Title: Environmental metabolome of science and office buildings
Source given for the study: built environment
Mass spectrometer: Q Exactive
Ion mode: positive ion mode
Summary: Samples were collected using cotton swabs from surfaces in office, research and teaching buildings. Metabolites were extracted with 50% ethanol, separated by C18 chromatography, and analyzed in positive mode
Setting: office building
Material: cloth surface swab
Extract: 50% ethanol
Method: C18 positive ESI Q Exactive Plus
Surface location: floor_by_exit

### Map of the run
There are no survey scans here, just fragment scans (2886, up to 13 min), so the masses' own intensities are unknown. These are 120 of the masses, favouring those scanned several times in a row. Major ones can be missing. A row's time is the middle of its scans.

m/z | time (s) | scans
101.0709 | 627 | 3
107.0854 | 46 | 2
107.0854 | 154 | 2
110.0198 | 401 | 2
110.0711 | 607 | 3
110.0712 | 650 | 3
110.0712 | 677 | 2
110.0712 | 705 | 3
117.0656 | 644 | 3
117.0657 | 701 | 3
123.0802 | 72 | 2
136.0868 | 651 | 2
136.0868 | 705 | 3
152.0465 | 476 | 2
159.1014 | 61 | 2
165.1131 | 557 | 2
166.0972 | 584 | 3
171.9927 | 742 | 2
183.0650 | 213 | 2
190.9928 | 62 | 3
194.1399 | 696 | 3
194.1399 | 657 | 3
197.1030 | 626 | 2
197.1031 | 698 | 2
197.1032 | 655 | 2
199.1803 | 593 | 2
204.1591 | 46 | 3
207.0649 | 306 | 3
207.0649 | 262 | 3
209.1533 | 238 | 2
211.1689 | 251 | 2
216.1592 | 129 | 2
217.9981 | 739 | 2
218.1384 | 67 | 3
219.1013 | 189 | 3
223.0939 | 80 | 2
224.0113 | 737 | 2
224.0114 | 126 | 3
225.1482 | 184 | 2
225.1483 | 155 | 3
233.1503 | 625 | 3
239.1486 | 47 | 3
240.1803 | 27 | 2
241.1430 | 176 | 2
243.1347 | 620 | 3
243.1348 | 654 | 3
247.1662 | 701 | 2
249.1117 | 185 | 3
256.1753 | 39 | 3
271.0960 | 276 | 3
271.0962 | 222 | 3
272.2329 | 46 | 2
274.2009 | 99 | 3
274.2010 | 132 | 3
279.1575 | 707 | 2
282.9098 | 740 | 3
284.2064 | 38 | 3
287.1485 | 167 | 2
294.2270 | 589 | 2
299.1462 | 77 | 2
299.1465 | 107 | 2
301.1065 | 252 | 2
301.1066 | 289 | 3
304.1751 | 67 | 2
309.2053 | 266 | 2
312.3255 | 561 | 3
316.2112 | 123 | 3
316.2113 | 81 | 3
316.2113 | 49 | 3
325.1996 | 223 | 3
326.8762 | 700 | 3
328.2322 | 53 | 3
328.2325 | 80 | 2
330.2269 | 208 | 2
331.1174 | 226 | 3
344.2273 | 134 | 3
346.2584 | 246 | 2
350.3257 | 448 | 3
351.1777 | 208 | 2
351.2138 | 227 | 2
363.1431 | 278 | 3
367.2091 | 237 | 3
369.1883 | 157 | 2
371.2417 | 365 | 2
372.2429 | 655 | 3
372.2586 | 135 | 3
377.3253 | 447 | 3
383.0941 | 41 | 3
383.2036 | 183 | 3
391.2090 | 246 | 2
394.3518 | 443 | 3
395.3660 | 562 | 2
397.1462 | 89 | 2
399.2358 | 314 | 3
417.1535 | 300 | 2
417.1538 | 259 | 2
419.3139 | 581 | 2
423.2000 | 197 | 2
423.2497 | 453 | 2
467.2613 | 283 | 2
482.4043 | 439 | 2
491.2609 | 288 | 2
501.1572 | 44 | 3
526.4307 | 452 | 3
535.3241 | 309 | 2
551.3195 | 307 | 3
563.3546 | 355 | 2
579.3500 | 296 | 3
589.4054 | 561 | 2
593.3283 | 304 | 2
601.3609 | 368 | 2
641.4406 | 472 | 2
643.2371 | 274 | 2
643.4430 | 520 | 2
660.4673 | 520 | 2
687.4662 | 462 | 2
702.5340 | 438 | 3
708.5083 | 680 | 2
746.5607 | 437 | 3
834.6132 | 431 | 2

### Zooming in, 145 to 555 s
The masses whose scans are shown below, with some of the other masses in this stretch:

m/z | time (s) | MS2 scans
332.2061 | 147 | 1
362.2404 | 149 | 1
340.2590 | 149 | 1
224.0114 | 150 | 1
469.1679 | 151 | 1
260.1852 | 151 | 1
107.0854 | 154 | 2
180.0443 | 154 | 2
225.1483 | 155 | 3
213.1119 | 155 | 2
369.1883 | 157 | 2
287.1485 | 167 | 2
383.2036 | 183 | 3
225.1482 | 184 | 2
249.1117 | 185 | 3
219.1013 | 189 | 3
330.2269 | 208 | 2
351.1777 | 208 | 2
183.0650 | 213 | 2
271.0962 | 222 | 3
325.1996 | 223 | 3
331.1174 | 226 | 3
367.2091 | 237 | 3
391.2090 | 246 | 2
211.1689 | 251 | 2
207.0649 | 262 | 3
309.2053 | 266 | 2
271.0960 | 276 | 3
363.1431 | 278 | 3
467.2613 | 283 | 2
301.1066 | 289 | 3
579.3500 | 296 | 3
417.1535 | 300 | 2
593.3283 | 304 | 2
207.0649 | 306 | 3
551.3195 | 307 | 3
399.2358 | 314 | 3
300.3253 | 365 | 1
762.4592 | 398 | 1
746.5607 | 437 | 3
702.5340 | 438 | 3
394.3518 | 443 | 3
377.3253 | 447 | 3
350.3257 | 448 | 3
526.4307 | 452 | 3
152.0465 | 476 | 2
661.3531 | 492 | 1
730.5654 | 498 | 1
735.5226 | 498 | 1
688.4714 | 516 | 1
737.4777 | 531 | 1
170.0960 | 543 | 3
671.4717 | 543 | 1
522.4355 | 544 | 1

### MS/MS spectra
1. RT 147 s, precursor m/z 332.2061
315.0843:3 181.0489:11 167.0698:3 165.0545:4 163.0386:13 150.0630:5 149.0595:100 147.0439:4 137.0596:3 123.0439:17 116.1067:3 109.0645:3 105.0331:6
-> Best ion formula, uncertain: C16H30NO6+. A better scan would help confirm this.

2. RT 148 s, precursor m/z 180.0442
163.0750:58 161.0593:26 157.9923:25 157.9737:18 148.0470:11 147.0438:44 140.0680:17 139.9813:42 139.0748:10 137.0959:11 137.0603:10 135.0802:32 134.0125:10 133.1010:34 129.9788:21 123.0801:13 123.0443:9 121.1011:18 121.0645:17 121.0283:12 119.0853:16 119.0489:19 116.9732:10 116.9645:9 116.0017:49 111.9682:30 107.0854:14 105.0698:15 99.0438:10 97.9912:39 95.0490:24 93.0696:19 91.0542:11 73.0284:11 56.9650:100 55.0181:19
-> Fragments with one fitting formula: 105.0698 C8H9+, 73.0284 C3H5O2+, 55.0181 C3H3O+. No formula scored well. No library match.

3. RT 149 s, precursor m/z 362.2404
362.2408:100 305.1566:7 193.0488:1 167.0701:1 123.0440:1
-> Ion formula C18H33N3NaO3+; adduct and structure open. This ion alone may not settle the call.

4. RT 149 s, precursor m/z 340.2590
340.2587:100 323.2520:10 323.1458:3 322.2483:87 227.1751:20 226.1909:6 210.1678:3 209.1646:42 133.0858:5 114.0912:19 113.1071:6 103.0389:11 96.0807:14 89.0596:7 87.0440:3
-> Precursor loses H2O to 322.2483. Assigned product ions: 322.2483 C18H32N3O2+, 227.1751 C12H23N2O2+, 209.1646 C12H21N2O+. Likely O=C1CCCCCNC(=O)CCCCCNC(=O)CCCCCN1 (C18H33N3O3, [M+H]+).
Possible structures for C18H33N3O3 [M+H]+ (probability):
- 73% O=C1CCCCCNC(=O)CCCCCNC(=O)CCCCCN1
- 27% something else

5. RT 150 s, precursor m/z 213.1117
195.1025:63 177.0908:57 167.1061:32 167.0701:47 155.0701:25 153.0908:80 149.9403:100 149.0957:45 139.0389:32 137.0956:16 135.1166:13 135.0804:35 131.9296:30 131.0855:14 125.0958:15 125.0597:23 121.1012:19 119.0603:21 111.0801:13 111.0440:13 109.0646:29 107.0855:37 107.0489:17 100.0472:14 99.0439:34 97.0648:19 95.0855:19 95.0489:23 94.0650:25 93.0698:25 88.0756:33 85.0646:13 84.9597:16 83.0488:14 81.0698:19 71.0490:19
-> Precursor loses 2 H2O to 177.0908, C2H6O to 167.0701, C2H4O2 to 153.0908, CH2O2 + H2O to 149.0957. Assigned ions: 177.0908 C11H13O2+, 167.0701 C9H11O3+, 153.0908 C9H13O2+. Ion C11H17O4+, likely [M+H]+ of C11H16O4; structure open.

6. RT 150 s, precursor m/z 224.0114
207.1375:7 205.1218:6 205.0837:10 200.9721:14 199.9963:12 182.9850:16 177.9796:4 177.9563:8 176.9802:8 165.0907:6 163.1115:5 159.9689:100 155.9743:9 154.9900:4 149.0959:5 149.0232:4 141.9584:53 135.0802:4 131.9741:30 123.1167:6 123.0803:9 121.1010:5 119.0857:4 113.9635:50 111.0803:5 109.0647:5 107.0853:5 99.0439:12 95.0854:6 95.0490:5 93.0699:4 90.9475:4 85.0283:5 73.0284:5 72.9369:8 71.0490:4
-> Probably not a sample metabolite as such: iron adduct ion, FeC7H10N3O2+.

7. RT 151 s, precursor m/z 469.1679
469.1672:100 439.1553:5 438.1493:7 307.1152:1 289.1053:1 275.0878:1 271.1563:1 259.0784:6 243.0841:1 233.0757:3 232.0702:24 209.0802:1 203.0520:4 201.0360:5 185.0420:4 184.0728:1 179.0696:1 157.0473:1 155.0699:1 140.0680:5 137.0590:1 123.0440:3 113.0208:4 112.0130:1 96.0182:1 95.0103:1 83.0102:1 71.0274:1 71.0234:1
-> Tentatively COc1cc(C=CCO)cc(OC)c1OC(CO)COC1OC(CO)C(O)C(O)C1O or a related isomer (C20H30O11, [M+Na]+). Class: Organooxygen compounds.

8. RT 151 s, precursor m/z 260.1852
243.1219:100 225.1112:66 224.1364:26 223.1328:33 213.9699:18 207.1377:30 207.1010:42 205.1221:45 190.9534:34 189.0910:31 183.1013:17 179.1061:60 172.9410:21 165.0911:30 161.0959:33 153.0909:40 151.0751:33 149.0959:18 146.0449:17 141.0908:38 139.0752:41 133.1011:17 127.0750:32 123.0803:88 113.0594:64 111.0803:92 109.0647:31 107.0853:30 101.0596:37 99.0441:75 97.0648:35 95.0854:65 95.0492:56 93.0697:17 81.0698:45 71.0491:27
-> Ion C13H26NO4+, likely [M+NH4]+ of C13H22O4; structure open.

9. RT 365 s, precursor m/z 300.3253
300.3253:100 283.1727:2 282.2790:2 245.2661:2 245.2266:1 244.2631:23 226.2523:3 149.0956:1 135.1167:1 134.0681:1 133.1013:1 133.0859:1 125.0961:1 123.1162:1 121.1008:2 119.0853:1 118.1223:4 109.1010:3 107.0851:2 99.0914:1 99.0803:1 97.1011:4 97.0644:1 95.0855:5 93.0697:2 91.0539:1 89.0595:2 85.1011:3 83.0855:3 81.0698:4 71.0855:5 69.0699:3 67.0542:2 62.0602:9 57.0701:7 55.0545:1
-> Precursor loses C4H8 to 244.2631. Best ion formula, uncertain: C19H42NO+.

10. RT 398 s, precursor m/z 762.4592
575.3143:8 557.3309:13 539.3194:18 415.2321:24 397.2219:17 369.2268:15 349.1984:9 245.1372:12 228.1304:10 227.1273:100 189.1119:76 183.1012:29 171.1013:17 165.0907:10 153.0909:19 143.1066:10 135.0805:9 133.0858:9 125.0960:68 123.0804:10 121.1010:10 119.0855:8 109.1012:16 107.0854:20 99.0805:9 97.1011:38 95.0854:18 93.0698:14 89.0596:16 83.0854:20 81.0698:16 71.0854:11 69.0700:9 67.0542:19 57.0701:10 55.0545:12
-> Fragments with one fitting formula: 153.0909 C9H13O2+, 107.0854 C8H11+, 97.1011 C7H13+, 83.0854 C6H11+, 67.0542 C5H7+. No formula scored well. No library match.

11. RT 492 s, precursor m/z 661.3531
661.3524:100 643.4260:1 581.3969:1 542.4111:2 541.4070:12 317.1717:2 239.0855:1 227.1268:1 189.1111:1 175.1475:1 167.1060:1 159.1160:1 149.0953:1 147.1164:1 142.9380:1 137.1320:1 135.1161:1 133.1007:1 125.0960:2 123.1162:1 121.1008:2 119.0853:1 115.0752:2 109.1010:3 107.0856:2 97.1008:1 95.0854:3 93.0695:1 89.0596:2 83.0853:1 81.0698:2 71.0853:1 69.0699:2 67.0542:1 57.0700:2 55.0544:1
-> Precursor loses SO3 to 581.3969. Fragments with one fitting formula: 109.1010 C8H13+, 107.0856 C8H11+, 95.0854 C7H11+, 81.0698 C6H9+, 69.0699 C5H9+. No formula scored well. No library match.

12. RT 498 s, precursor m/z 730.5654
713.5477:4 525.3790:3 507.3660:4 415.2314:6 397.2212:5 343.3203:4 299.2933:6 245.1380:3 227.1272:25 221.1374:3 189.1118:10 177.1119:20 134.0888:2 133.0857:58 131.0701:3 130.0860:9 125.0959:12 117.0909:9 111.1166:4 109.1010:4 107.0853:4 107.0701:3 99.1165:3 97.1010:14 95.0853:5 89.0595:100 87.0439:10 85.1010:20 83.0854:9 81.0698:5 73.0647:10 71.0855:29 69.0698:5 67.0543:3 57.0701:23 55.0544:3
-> Assigned ions: 133.0857 C6H13O3+, 89.0595 C4H9O2+. Tentatively CCCCCCCCCCCCCCCOCCOCCOCCOCCOCCOCCOCCOCCOCCOCCOCCO or a related isomer (C37H76O12, [M+NH4]+). Class: Organooxygen compounds.
Possible structures for C37H76O12 [M+NH4]+ (probability):
- 37% CCCCCCCCCCCCCCCOCCOCCOCCOCCOCCOCCOCCOCCOCCOCCOCCO
- 63% something else

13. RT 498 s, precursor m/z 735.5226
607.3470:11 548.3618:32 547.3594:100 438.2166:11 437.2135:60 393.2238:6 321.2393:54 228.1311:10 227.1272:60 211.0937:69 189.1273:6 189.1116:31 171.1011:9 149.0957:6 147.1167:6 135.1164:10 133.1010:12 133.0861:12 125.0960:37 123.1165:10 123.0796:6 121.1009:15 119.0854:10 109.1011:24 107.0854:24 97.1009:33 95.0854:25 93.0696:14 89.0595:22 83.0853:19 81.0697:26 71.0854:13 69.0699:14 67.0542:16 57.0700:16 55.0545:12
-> Comes out with scan 12, and together they fit one molecule, C37H76O12, as [M+NH4]+ there and [M+Na]+ here. That would make the ion C37H76NaO12+.

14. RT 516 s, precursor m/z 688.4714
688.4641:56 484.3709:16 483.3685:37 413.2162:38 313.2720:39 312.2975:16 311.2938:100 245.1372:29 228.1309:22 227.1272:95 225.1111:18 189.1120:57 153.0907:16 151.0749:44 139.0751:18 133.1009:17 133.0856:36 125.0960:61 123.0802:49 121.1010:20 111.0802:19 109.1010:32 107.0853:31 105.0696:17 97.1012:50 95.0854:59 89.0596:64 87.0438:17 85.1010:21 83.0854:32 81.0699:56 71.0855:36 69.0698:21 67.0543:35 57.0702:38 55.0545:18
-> Fragments with one fitting formula: 123.0802 C8H11O+, 97.1012 C7H13+, 95.0854 C7H11+, 89.0596 C4H9O2+, 81.0699 C6H9+. Often a marker: 89.0596 (polyethylene glycol unit); isomers are possible. No formula scored well. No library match.

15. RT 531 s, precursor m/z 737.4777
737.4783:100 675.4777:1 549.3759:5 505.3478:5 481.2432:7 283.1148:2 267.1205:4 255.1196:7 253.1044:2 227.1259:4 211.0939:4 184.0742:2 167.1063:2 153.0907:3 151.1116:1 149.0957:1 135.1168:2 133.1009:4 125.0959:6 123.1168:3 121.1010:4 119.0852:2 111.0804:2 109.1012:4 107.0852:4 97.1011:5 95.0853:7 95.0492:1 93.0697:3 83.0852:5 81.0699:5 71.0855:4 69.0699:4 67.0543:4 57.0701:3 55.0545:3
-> Fragments with one fitting formula: 109.1012 C8H13+, 97.1011 C7H13+, 95.0853 C7H11+, 83.0852 C6H11+, 81.0699 C6H9+. No formula scored well. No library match.

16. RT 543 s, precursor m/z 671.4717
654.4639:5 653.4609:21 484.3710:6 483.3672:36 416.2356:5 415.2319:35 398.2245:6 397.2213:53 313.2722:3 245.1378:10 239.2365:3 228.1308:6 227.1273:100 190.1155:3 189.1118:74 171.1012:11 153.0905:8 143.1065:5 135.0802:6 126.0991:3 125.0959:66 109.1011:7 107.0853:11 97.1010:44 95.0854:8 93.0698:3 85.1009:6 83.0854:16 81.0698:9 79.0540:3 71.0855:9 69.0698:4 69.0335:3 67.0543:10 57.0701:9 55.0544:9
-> Precursor loses H2O to 653.4609. Best ion formula, uncertain: C37H67O10+.

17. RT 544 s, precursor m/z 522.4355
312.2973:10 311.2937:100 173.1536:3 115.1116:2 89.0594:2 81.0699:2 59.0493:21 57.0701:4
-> Ion formula C28H60NO7+; adduct and structure open. Some main peaks are unassigned, so the spectrum may be mixed.

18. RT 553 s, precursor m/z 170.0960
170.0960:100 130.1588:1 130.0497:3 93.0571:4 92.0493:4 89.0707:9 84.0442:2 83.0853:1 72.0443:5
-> Precursor loses C6H6 to 92.0493. Ion formula C12H12N+; adduct and structure open. May be an in-source fragment.

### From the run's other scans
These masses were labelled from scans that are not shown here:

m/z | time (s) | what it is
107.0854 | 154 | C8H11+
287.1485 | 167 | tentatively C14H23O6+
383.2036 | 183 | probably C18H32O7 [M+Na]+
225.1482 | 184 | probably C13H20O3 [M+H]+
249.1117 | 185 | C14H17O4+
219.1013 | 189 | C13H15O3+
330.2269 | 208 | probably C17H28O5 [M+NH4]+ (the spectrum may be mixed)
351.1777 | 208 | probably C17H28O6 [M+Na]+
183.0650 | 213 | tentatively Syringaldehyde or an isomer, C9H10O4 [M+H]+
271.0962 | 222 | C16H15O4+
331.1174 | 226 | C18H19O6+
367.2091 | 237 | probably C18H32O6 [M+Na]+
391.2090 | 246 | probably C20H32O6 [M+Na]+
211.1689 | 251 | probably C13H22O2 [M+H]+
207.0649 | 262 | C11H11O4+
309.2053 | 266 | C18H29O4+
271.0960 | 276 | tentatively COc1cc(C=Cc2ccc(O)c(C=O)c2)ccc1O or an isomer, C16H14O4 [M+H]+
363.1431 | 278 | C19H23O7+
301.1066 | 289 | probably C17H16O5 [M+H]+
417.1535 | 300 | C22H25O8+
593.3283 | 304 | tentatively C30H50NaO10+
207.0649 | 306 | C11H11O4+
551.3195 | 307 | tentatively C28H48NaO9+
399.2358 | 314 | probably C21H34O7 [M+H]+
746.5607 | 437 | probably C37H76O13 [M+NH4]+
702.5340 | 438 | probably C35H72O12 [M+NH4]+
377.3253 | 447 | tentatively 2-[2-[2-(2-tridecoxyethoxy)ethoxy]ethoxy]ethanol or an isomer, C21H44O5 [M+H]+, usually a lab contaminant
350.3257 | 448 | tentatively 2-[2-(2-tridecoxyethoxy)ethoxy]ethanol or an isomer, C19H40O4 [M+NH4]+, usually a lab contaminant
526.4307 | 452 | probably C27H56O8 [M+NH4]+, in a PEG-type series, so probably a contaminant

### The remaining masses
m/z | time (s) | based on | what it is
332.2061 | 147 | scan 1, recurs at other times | tentatively C16H30NO6+ (perhaps background, or a peak's tail)
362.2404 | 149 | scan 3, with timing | probably [M+Na]+ of the molecule that gives 340.2590 (likely O=C1CCCCCNC(=O)CCCCCNC(=O)CCCCCN1), usually a lab contaminant
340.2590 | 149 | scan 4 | likely O=C1CCCCCNC(=O)CCCCCNC(=O)CCCCCN1, C18H33N3O3 [M+H]+, usually a lab contaminant
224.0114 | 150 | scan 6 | probably an iron adduct ion
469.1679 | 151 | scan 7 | tentatively COc1cc(C=CCO)cc(OC)c1OC(CO)COC1OC(CO)C(O)C(O)C1O or an isomer, C20H30O11 [M+Na]+
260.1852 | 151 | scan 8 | probably C13H22O4 [M+NH4]+
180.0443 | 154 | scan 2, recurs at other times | not assigned (perhaps background, or a peak's tail)
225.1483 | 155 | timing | probably [M+H-H2O]+ of the molecule that gives 260.1852 (C13H22O4)
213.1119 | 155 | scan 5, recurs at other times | probably C11H16O4 [M+H]+ (perhaps background, or a peak's tail)
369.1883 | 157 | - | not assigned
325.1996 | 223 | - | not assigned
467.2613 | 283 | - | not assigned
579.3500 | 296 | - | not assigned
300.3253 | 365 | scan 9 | tentatively C19H42NO+
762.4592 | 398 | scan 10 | not assigned
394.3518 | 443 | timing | probably [M+NH4]+ of the molecule that gives 377.3253 (C21H44O5), usually a lab contaminant
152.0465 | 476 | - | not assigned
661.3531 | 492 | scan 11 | not assigned
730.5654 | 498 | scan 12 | tentatively CCCCCCCCCCCCCCCOCCOCCOCCOCCOCCOCCOCCOCCOCCOCCOCCO or an isomer, C37H76O12 [M+NH4]+, usually a lab contaminant
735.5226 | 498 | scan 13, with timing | probably [M+Na]+ of the molecule that gives 730.5654 (C37H76O12), usually a lab contaminant
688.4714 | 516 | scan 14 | not assigned
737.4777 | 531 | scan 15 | not assigned
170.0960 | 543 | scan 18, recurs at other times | probably C12H12N+ (perhaps background, or a peak's tail)
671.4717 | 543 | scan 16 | tentatively C37H67O10+
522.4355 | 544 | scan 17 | probably C28H60NO7+ (the spectrum may be mixed)

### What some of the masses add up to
- At 149 s, 2 masses probably come from one molecule, likely O=C1CCCCCNC(=O)CCCCCNC(=O)CCCCCN1 (C18H33N3O3), usually a lab contaminant: 340.2590 [M+H]+ and 362.2404 [M+Na]+.
- At 151 s, 2 masses probably come from one molecule, C13H22O4: 260.1852 [M+NH4]+ and 225.1483 [M+H-H2O]+.
- At 447 s, 2 masses probably come from one molecule, tentatively 2-[2-[2-(2-tridecoxyethoxy)ethoxy]ethoxy]ethanol or an isomer (C21H44O5), usually a lab contaminant: 377.3253 [M+H]+ and 394.3518 [M+NH4]+.
- At 498 s, 2 masses probably come from one molecule, tentatively CCCCCCCCCCCCCCCOCCOCCOCCOCCOCCOCCOCCOCCOCCOCCOCCO or an isomer (C37H76O12), usually a lab contaminant: 730.5654 [M+NH4]+ and 735.5226 [M+Na]+.